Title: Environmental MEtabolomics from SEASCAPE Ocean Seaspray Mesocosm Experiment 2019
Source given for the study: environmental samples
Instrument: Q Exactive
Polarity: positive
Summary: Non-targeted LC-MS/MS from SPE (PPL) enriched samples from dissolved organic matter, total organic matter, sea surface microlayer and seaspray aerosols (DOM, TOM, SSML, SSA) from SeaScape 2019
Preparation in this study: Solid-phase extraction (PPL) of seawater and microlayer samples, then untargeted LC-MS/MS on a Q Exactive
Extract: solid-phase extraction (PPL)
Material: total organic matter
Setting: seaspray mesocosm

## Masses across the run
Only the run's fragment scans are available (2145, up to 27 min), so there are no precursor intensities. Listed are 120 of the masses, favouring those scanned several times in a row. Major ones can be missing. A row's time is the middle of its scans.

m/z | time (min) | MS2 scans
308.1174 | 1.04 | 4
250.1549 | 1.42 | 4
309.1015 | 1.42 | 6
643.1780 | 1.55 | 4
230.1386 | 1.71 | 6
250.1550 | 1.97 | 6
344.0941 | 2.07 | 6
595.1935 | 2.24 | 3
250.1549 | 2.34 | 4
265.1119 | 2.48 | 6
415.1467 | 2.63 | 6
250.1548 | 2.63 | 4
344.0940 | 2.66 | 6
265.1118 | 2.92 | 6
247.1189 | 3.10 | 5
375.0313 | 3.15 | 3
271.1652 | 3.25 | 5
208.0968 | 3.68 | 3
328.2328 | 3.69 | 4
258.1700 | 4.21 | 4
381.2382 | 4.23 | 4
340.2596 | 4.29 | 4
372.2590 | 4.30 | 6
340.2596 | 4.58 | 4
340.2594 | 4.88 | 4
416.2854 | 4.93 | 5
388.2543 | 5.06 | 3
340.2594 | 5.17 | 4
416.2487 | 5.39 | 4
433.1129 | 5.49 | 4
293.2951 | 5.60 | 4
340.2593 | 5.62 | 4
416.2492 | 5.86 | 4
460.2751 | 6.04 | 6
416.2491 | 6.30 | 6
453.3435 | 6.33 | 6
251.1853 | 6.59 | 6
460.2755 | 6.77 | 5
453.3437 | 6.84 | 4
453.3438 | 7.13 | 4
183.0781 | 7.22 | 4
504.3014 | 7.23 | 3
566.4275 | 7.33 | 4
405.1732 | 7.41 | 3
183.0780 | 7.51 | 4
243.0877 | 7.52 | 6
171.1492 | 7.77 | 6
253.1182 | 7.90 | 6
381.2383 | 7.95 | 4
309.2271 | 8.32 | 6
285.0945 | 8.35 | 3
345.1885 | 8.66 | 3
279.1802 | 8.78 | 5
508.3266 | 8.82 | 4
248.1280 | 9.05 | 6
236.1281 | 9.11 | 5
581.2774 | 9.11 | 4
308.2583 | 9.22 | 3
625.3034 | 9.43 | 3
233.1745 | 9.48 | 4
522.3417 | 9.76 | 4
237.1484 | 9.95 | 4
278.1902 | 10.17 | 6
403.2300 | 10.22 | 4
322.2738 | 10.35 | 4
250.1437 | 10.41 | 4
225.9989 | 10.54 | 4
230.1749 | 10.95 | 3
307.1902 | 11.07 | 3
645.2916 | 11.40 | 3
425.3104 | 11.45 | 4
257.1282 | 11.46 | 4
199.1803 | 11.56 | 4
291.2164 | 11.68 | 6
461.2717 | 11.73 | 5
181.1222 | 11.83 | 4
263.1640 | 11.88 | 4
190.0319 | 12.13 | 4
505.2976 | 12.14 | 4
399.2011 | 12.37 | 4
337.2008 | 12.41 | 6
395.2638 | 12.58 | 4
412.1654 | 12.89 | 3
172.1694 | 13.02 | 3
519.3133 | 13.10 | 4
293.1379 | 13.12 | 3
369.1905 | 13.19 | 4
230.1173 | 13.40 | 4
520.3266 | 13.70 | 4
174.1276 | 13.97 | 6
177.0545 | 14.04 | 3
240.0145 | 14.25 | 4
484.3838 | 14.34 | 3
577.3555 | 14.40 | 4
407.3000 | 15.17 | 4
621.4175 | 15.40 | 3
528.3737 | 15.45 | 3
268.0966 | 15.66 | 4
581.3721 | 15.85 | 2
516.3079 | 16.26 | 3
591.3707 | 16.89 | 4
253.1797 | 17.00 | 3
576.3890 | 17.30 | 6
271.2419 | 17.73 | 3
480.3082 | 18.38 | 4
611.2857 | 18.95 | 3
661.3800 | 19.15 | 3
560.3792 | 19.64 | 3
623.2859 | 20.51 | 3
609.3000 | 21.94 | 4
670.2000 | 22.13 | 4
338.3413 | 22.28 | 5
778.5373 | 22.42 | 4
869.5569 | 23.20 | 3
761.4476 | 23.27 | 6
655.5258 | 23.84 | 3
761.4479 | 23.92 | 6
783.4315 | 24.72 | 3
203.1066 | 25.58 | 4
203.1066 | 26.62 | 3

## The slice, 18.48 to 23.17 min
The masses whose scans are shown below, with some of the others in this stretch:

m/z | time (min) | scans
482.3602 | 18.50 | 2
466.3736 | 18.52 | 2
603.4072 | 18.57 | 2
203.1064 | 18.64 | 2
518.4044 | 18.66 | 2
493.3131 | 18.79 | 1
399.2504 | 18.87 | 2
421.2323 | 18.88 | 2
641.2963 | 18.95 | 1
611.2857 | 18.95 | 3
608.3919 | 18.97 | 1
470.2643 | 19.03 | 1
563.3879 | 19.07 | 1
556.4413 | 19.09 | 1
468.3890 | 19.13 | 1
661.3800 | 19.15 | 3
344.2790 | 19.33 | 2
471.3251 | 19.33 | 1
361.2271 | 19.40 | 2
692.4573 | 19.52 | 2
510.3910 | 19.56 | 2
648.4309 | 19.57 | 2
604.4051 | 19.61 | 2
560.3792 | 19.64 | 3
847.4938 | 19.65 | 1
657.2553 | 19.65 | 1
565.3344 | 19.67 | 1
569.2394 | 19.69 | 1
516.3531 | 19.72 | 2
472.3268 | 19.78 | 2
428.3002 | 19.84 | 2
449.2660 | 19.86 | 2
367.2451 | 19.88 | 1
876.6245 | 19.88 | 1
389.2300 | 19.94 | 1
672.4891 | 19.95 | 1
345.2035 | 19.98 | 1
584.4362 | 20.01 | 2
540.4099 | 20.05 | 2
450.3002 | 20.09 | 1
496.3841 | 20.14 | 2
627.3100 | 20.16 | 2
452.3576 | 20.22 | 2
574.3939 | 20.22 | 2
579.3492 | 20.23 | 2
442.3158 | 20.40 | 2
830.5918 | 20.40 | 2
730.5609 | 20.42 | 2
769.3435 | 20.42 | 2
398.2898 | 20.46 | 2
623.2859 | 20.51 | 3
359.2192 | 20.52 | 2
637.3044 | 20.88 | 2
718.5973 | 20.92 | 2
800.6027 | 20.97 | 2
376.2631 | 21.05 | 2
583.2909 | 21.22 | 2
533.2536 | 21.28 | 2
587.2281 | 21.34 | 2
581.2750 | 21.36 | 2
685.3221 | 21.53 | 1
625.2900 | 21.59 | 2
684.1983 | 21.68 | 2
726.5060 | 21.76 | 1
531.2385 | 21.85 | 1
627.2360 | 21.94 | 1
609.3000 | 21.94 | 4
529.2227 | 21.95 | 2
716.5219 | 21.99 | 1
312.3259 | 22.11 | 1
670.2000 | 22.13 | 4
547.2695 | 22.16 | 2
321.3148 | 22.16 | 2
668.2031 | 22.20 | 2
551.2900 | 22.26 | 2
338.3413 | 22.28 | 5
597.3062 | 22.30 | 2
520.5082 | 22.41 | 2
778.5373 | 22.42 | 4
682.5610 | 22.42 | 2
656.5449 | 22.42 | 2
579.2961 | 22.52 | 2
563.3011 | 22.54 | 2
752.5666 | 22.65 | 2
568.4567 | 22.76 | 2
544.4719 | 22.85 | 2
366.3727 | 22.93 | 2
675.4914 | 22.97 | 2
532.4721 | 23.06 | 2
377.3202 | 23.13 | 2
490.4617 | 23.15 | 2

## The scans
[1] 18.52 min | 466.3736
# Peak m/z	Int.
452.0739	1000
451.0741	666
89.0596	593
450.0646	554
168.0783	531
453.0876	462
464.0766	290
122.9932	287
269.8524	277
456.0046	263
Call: The ion is C24H52NO7+. This scan alone may not settle the call.

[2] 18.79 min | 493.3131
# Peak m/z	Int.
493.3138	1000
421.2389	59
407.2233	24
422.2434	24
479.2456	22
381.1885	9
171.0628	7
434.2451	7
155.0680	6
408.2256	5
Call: The ion is C26H46NaO7+. This scan alone may not settle the call.

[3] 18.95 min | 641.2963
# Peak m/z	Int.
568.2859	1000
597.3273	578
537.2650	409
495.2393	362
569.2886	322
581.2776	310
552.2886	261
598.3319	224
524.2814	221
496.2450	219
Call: The ion is C36H41N4O7+. This scan alone may not settle the call.

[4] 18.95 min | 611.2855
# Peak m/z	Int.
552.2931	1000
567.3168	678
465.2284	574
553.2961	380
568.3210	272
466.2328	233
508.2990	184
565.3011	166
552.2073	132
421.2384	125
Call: The ion is C35H39N4O6+. This scan alone may not settle the call. Much of the strong signal is not assigned to this ion.

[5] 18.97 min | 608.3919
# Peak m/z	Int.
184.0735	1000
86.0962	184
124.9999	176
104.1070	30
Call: A weak lead: PC 22:1;O, C30H58NO9P, [M+H]+. Estimated probability 0.79.
Fragment ions:
184.0735: C5H15NO4P+
124.9999: C2H6O4P+
86.0962: C5H12N+

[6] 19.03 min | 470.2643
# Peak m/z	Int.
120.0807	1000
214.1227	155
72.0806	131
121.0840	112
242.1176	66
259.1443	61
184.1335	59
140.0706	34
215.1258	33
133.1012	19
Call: Best ion formula, uncertain: C26H36N3O5+. Estimated probability 0.69.
Fragment ions:
259.1443: C15H19N2O2+
242.1176: C15H16NO2+
214.1227: C14H16NO+
184.1335: C10H18NO2+
120.0807: C8H10N+
72.0806: C4H10N+

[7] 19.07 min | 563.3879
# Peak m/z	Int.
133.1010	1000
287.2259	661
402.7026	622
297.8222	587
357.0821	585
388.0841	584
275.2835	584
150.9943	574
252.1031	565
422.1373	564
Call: Best ion formula, uncertain: C40H51O2+. This scan alone may not settle the call.

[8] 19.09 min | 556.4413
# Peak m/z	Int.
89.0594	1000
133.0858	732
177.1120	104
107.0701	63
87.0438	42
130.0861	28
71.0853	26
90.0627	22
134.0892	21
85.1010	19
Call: [M+NH4]+ of C28H58O9; probably Octaethylene glycol monododecyl ether, CCCCCCCCCCCCOCCOCCOCCOCCOCCOCCOCCOCCO or a near isomer. Estimated probability 0.71.
Fragment ions:
177.1120: C8H17O4+
133.0858: C6H13O3+
107.0701: C4H11O3+
89.0594: C4H9O2+
87.0438: C4H7O2+

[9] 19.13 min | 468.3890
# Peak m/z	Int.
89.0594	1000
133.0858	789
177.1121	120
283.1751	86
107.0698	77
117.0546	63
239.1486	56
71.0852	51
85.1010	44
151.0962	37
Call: Likely formula C24H50O7 ([M+NH4]+, ion C24H54NO7+). Estimated probability 0.82.
Fragment ions:
283.1751: C12H27O7+
239.1486: C10H23O6+
117.0546: C5H9O3+
107.0698: C4H11O3+
85.1010: C6H13+
71.0852: C5H11+
Ranked candidates for C24H50O7 [M+NH4]+:
Hexaethylene glycol monododecyl ether, CCCCCCCCCCCCOCCOCCOCCOCCOCCOCCO: 0.38
CCCCCCCCCCC(C)OCCOCCOCCOCCOCCOCCO (in silico): 0.05
other: 0.57

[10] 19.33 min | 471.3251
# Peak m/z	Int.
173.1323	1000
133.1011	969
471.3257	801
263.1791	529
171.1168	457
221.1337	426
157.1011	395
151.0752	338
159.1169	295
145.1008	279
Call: Ranked ion formulas (unconfirmed): C33H43O2+, score 0.79. Assuming C33H43O2+: assigned product ions: 263.1791 C20H23+, 173.1323 C13H17+, 171.1168 C13H15+, 159.1169 C12H15+, 157.1011 C12H13+, 151.0752 C9H11O2+, 145.1008 C11H13+, 133.1011 C10H13+.

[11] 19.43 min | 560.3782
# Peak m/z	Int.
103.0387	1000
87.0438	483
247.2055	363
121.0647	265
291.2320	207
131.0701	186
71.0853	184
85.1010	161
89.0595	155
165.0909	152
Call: [M+NH4]+ of C29H50O9; a weak lead is CCCCCCCCCc1ccc(OCCOCCOCCOCCOCCOCCOCC(=O)O)cc1 or something close to it. Estimated probability 0.52.
Fragment ions:
291.2320: C19H31O2+
247.2055: C17H27O+
165.0909: C10H13O2+
131.0701: C6H11O3+
121.0647: C8H9O+
103.0387: C4H7O3+
89.0595: C4H9O2+
87.0438: C4H7O2+
85.1010: C6H13+
71.0853: C5H11+
Ranked candidates for C29H50O9 [M+NH4]+:
CCCCCCCCCc1ccc(OCCOCCOCCOCCOCCOCCOCC(=O)O)cc1: 0.36
CCC(C)CCC(CC)c1ccc(OCCOCCOCCOCCOCCOCCOCC(=O)O)cc1: 0.08
other: 0.56

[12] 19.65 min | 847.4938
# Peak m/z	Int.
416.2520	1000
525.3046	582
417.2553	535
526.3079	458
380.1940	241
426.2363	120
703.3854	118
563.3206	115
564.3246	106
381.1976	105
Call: Likely formula C44H68N6O9 ([M+Na]+, ion C44H68N6NaO9+). Estimated probability 0.81.
Fragment ions:
564.3246: C27H47N3NaO8+
426.2363: C22H33N3NaO4+
416.2520: C21H35N3NaO4+
380.1940: C20H27N3NaO3+

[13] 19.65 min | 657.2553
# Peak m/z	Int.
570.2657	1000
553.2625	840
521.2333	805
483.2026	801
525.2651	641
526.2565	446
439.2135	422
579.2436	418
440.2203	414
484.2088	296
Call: Likely formula C35H36N4O9 ([M+H]+, ion C35H37N4O9+). Estimated probability 0.89. Class: Tetrapyrroles and derivatives. This scan alone may not settle the call.
Fragment ions:
526.2565: C31H34N4O4+•
483.2026: C28H27N4O4+

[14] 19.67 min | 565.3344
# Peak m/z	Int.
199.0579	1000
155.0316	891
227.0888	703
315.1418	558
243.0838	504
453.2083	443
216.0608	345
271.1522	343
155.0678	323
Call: This mass peaks at the same time as that of scan 11, and together they fit one molecule, C29H50O9, as [M+NH4]+ there and [M+Na]+ here. So this ion is probably C29H50NaO9+.
Fragment ions:
453.2083: C21H34NaO9+
315.1418: C13H24NaO7+
271.1522: C12H24NaO5+
243.0838: C9H16NaO6+
227.0888: C9H16NaO5+
199.0579: C7H12NaO5+
155.0678: C6H12NaO3+
155.0316: C5H8NaO4+

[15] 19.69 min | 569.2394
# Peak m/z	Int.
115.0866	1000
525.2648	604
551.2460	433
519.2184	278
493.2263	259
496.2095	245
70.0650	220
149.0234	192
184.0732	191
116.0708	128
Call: Likely formula C32H32N4O6 ([M+H]+, ion C32H33N4O6+). Estimated probability 0.86. Class: Tetrapyrroles and derivatives. This scan alone may not settle the call.
Fragment ions:
496.2095: C29H28N4O4+•
149.0234: C8H5O3+
116.0708: C5H10NO2+
115.0866: C5H11N2O+
70.0650: C4H8N+

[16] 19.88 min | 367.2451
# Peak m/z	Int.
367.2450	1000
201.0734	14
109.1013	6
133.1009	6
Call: Best ion formula, uncertain: C19H36NaO5+. Estimated probability 0.54.
Fragment ions:
367.2450: C19H36NaO5+ precursor
201.0734: C7H14NaO5+
133.1009: C10H13+
109.1013: C8H13+
Ranked candidates for C19H36O5 [M+Na]+:
bempedoic acid, CC(C)(CCCCCC(O)CCCCCC(C)(C)C(=O)O)C(=O)O: 0.41
other: 0.59

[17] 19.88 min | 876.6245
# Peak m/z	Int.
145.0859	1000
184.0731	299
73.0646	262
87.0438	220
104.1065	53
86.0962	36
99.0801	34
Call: Fragments with one fitting formula: 145.0859 C7H13O3+, 104.1065 C5H14NO+, 87.0438 C4H7O2+, 73.0646 C4H9O+.

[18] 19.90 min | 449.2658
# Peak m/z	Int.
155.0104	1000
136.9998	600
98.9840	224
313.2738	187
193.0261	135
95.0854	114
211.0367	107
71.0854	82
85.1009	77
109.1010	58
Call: Ranked ion formulas (unconfirmed): C22H42O7P+, score 0.45; C27H38NaO4+, score 0.10. Fragments with one fitting formula: 109.1010 C8H13+, 95.0854 C7H11+, 85.1009 C6H13+, 71.0854 C5H11+.

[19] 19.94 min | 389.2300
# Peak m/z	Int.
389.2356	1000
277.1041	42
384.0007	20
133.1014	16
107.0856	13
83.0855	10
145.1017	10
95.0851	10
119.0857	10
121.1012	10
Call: Fragments with one fitting formula: 133.1014 C10H13+, 121.1012 C9H13+, 119.0857 C9H11+, 107.0856 C8H11+, 95.0851 C7H11+, 83.0855 C6H11+.

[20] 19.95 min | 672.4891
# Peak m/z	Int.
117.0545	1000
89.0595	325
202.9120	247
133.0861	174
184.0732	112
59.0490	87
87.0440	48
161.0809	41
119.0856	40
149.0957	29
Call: [M+NH4]+ of C33H66O12; a weak lead is CCCCCCCCCCCCOCCOCCOCCOCCOCCOCCOCCOCCOCCOCC(=O)OC or something close to it. Estimated probability 0.67.
Fragment ions:
161.0809: C7H13O4+
133.0861: C6H13O3+
117.0545: C5H9O3+
89.0595: C4H9O2+
87.0440: C4H7O2+
59.0490: C3H7O+

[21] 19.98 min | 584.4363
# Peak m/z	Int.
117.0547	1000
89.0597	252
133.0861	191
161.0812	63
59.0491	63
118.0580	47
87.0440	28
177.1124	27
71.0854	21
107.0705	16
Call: [M+NH4]+ of C29H58O10; a weak lead is CCCCCCCCCCCCOCCOCCOCCOCCOCCOCCOCCOCC(=O)OC or something close to it. Estimated probability 0.62. Class: Carboxylic acids and derivatives.
Fragment ions:
161.0812: C7H13O4+
133.0861: C6H13O3+
117.0547: C5H9O3+
89.0597: C4H9O2+
59.0491: C3H7O+

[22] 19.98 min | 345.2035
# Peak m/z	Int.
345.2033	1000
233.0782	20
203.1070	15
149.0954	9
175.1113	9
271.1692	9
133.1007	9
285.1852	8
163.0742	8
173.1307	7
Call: Best ion formula, uncertain: C19H30NaO4+. Estimated probability 0.85.
Fragment ions:
345.2033: C19H30NaO4+ precursor
285.1852: C19H25O2+
271.1692: C18H23O2+
233.0782: C11H14NaO4+
203.1070: C13H15O2+
175.1113: C12H15O+
163.0742: C10H11O2+
149.0954: C10H13O+
133.1007: C10H13+

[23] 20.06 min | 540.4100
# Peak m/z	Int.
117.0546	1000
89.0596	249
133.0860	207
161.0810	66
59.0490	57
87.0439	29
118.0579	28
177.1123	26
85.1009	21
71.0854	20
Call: [M+NH4]+ of C27H54O9; probably CCCCCCCCCCCCOCCOCCOCCOCCOCCOCCOCC(=O)OC or a near isomer. Estimated probability 0.76.
Fragment ions:
161.0810: C7H13O4+
133.0860: C6H13O3+
117.0546: C5H9O3+
89.0596: C4H9O2+
59.0490: C3H7O+

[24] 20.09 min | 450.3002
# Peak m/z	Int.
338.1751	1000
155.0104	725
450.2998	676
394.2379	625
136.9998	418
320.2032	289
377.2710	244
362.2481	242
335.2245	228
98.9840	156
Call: The ion is C29H40NO3+. Estimated probability 0.94.
Fragment ions:
450.2998: C29H40NO3+ precursor
394.2379: C25H32NO3+ loss of C4H8
377.2710: C26H35NO+•
362.2481: C25H32NO+ loss of C4H8O2
338.1751: C21H24NO3+
335.2245: C23H29NO+•

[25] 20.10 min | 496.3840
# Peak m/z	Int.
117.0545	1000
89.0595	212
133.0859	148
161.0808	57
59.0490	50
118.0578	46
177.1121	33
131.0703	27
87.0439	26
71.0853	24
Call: [M+NH4]+ of C25H50O8; probably CCCCCCCCCCCCOCCOCCOCCOCCOCCOCC(=O)OC or a near isomer. Estimated probability 0.73.
Fragment ions:
161.0808: C7H13O4+
133.0859: C6H13O3+
117.0545: C5H9O3+
89.0595: C4H9O2+
59.0490: C3H7O+

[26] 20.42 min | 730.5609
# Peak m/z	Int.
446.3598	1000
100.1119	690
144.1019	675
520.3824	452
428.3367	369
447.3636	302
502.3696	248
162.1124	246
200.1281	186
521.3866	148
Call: [M+H]+ of DGTS 34:5, C44H75NO7 (rule-based lipid annotation).
Fragment ions:
428.3367: C24H46NO5+
200.1281: C10H18NO3+
162.1124: C7H16NO3+
144.1019: C7H14NO2+
100.1119: C6H14N+

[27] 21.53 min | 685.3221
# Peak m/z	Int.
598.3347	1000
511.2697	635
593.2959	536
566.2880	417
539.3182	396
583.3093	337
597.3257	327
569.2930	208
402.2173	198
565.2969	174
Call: Unassigned.

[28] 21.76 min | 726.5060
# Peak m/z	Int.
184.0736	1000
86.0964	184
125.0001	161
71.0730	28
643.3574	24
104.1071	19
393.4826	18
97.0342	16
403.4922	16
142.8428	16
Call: [M+H]+ of PC 32:4, C40H72NO8P (rule-based lipid annotation).
Fragment ions:
184.0736: C5H15NO4P+
125.0001: C2H6O4P+
86.0964: C5H12N+

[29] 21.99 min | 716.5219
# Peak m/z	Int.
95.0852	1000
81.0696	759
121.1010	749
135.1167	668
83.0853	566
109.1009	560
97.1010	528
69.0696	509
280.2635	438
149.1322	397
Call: Likely formula C39H74NO8P ([M+H]+, ion C39H75NO8P+). Estimated probability 0.99.
Fragment ions:
280.2635: C18H34NO+
149.1322: C11H17+
135.1167: C10H15+
121.1010: C9H13+
109.1009: C8H13+
97.1010: C7H13+
95.0852: C7H11+
83.0853: C6H11+
81.0696: C6H9+
69.0696: C5H9+

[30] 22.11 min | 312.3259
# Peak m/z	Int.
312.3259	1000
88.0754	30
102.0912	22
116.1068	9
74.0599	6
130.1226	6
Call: Likely formula C20H41NO ([M+H]+, ion C20H42NO+). Estimated probability 0.98.
Fragment ions:
312.3259: C20H42NO+ precursor
130.1226: C7H16NO+
116.1068: C6H14NO+
102.0912: C5H12NO+
88.0754: C4H10NO+
74.0599: C3H8NO+
Ranked candidates for C20H41NO [M+H]+:
Icosanamide, CCCCCCCCCCCCCCCCCCCC(N)=O: 0.50
3,7,11,15-tetramethylhexadecanamide, CC(C)CCCC(C)CCCC(C)CCCC(C)CC(N)=O: 0.04
other: 0.46

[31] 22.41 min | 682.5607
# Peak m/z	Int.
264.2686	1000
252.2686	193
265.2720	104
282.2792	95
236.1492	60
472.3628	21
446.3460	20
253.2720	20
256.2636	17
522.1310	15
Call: Likely formula C40H77NO8 ([M+H-H2O]+, ion C40H76NO7+). Estimated probability 0.97.
Fragment ions:
282.2792: C18H36NO+
264.2686: C18H34N+
252.2686: C17H34N+
236.1492: C10H22NO5+

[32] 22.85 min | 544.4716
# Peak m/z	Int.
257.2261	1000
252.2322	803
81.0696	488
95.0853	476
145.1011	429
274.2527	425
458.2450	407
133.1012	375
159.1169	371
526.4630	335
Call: The ion is C35H62NO3+. Estimated probability 0.97.
Fragment ions:
526.4630: C35H60NO2+ loss of H2O
274.2527: C19H32N+
257.2261: C19H29+
252.2322: C16H30NO+
159.1169: C12H15+
145.1011: C11H13+
133.1012: C10H13+
95.0853: C7H11+
81.0696: C6H9+

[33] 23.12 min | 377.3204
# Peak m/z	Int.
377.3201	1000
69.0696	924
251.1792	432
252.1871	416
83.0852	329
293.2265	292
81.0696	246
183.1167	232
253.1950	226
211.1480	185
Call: The ion is C28H41+. Estimated probability 1.00.
Fragment ions:
377.3201: C28H41+ precursor
293.2265: C22H29+ loss of C6H12
253.1950: C19H25+
252.1871: C19H24+•
251.1792: C19H23+
211.1480: C16H19+
183.1167: C14H15+
83.0852: C6H11+
81.0696: C6H9+
69.0696: C5H9+

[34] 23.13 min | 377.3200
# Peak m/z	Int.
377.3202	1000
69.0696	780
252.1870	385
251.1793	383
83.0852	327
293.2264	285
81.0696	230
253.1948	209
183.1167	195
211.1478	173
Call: The ion is C28H41+. Estimated probability 1.00. Class: Steroids and steroid derivatives.
Fragment ions:
377.3202: C28H41+ precursor
293.2264: C22H29+ loss of C6H12
253.1948: C19H25+
252.1870: C19H24+•
251.1793: C19H23+
211.1478: C16H19+
183.1167: C14H15+
83.0852: C6H11+
81.0696: C6H9+
69.0696: C5H9+

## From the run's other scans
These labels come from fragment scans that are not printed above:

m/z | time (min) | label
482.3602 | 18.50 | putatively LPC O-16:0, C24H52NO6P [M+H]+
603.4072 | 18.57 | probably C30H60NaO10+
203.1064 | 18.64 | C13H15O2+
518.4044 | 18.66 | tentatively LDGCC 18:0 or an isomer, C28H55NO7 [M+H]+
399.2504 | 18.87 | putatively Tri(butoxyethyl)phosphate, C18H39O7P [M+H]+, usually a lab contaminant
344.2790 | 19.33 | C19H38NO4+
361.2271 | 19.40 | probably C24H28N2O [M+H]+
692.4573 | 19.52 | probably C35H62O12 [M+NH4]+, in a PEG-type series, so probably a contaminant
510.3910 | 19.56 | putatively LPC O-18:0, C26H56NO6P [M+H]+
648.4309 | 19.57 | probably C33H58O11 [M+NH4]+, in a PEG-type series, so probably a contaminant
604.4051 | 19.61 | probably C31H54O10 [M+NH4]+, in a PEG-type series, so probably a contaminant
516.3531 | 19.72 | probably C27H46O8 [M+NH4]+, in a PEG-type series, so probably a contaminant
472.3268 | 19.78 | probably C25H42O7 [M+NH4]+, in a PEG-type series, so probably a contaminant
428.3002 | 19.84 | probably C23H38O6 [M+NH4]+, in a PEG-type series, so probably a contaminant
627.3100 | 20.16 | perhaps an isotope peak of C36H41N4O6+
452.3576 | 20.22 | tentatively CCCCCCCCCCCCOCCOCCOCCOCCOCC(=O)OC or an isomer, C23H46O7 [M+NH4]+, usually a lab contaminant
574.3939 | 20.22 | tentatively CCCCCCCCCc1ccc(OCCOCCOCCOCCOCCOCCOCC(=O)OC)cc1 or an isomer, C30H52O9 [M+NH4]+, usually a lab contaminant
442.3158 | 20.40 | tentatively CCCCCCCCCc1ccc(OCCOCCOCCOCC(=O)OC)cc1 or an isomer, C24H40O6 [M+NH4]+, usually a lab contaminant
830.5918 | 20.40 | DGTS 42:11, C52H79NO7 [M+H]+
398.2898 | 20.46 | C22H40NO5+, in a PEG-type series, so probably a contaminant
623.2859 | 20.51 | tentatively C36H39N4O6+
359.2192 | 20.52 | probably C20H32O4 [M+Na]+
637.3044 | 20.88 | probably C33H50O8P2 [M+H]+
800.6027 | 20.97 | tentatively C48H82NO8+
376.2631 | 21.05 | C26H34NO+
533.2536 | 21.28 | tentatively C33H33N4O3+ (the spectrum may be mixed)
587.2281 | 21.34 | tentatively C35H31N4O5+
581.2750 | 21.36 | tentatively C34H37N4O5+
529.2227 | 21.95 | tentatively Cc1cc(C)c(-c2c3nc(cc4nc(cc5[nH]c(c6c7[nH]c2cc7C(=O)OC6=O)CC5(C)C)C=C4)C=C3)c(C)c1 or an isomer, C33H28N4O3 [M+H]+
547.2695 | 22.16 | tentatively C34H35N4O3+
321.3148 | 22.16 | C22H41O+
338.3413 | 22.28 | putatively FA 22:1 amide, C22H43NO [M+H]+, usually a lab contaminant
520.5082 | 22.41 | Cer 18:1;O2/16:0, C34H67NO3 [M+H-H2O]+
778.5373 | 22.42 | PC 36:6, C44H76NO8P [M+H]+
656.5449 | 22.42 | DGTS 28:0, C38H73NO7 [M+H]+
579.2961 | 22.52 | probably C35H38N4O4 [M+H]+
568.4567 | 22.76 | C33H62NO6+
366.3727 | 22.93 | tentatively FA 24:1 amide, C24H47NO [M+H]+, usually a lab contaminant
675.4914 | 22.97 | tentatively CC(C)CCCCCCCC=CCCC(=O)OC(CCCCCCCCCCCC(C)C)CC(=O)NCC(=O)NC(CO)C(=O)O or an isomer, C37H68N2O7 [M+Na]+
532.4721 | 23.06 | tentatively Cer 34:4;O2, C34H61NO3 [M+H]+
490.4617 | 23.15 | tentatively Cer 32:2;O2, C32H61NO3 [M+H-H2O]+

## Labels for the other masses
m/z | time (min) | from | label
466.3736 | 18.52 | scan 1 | probably C24H52NO7+
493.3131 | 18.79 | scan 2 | probably C26H46NaO7+
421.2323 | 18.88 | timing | probably [M+Na]+ of the molecule that gives 399.2504 (putatively Tri(butoxyethyl)phosphate), usually a lab contaminant
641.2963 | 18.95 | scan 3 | probably C36H41N4O7+
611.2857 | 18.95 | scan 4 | probably C35H39N4O6+ (the spectrum may be mixed)
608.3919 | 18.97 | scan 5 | tentatively PC 22:1;O, C30H58NO9P [M+H]+
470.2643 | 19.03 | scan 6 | tentatively C26H36N3O5+
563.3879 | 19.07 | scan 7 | tentatively C40H51O2+
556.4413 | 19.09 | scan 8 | likely Octaethylene glycol monododecyl ether or an isomer, C28H58O9 [M+NH4]+, usually a lab contaminant
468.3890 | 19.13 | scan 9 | probably C24H50O7 [M+NH4]+
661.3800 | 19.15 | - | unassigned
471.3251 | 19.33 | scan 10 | unassigned
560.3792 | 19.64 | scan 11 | tentatively CCCCCCCCCc1ccc(OCCOCCOCCOCCOCCOCCOCC(=O)O)cc1 or an isomer, C29H50O9 [M+NH4]+, usually a lab contaminant
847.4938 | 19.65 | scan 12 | probably C44H68N6O9 [M+Na]+
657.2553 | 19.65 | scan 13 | probably C35H36N4O9 [M+H]+
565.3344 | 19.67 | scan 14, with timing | probably [M+Na]+ of the molecule that gives 560.3792 (C29H50O9), usually a lab contaminant
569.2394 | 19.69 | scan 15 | probably C32H32N4O6 [M+H]+
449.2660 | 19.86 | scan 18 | unassigned
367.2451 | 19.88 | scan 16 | tentatively C19H36NaO5+
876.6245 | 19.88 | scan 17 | unassigned
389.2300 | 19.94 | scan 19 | unassigned
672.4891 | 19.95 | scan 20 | tentatively CCCCCCCCCCCCOCCOCCOCCOCCOCCOCCOCCOCCOCCOCC(=O)OC or an isomer, C33H66O12 [M+NH4]+, usually a lab contaminant
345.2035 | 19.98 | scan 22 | tentatively C19H30NaO4+
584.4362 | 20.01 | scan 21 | tentatively CCCCCCCCCCCCOCCOCCOCCOCCOCCOCCOCCOCC(=O)OC or an isomer, C29H58O10 [M+NH4]+, usually a lab contaminant
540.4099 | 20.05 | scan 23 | likely CCCCCCCCCCCCOCCOCCOCCOCCOCCOCCOCC(=O)OC or an isomer, C27H54O9 [M+NH4]+, usually a lab contaminant
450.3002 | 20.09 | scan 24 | C29H40NO3+
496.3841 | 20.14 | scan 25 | likely CCCCCCCCCCCCOCCOCCOCCOCCOCCOCC(=O)OC or an isomer, C25H50O8 [M+NH4]+, usually a lab contaminant
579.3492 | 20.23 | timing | probably [M+Na]+ of the molecule that gives 574.3939 (C30H52O9), usually a lab contaminant
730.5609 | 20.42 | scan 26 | DGTS 34:5, C44H75NO7 [M+H]+
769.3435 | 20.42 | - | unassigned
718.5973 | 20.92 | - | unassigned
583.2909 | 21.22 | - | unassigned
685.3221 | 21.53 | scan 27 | unassigned
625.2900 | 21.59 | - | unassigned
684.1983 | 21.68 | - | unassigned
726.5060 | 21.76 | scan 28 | PC 32:4, C40H72NO8P [M+H]+
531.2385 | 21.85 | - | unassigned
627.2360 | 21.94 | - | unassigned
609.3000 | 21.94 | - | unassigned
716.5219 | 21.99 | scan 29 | probably C39H74NO8P [M+H]+
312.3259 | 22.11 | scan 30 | probably C20H41NO [M+H]+
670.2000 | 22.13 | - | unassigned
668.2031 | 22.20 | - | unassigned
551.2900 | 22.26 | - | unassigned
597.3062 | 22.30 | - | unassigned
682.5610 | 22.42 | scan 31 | probably C40H77NO8 [M+H-H2O]+
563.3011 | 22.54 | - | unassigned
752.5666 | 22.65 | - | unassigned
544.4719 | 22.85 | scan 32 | C35H62NO3+
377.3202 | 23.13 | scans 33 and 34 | C28H41+

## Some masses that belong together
- At 18.87 min, 2 masses probably come from one molecule, putatively Tri(butoxyethyl)phosphate (C18H39O7P), usually a lab contaminant: 399.2504 [M+H]+ and 421.2323 [M+Na]+.
- At 19.64 min, 2 masses probably come from one molecule, tentatively CCCCCCCCCc1ccc(OCCOCCOCCOCCOCCOCCOCC(=O)O)cc1 or an isomer (C29H50O9), usually a lab contaminant: 560.3792 [M+NH4]+ and 565.3344 [M+Na]+.
- At 20.22 min, 2 masses probably come from one molecule, tentatively CCCCCCCCCc1ccc(OCCOCCOCCOCCOCCOCCOCC(=O)OC)cc1 or an isomer (C30H52O9), usually a lab contaminant: 574.3939 [M+NH4]+ and 579.3492 [M+Na]+.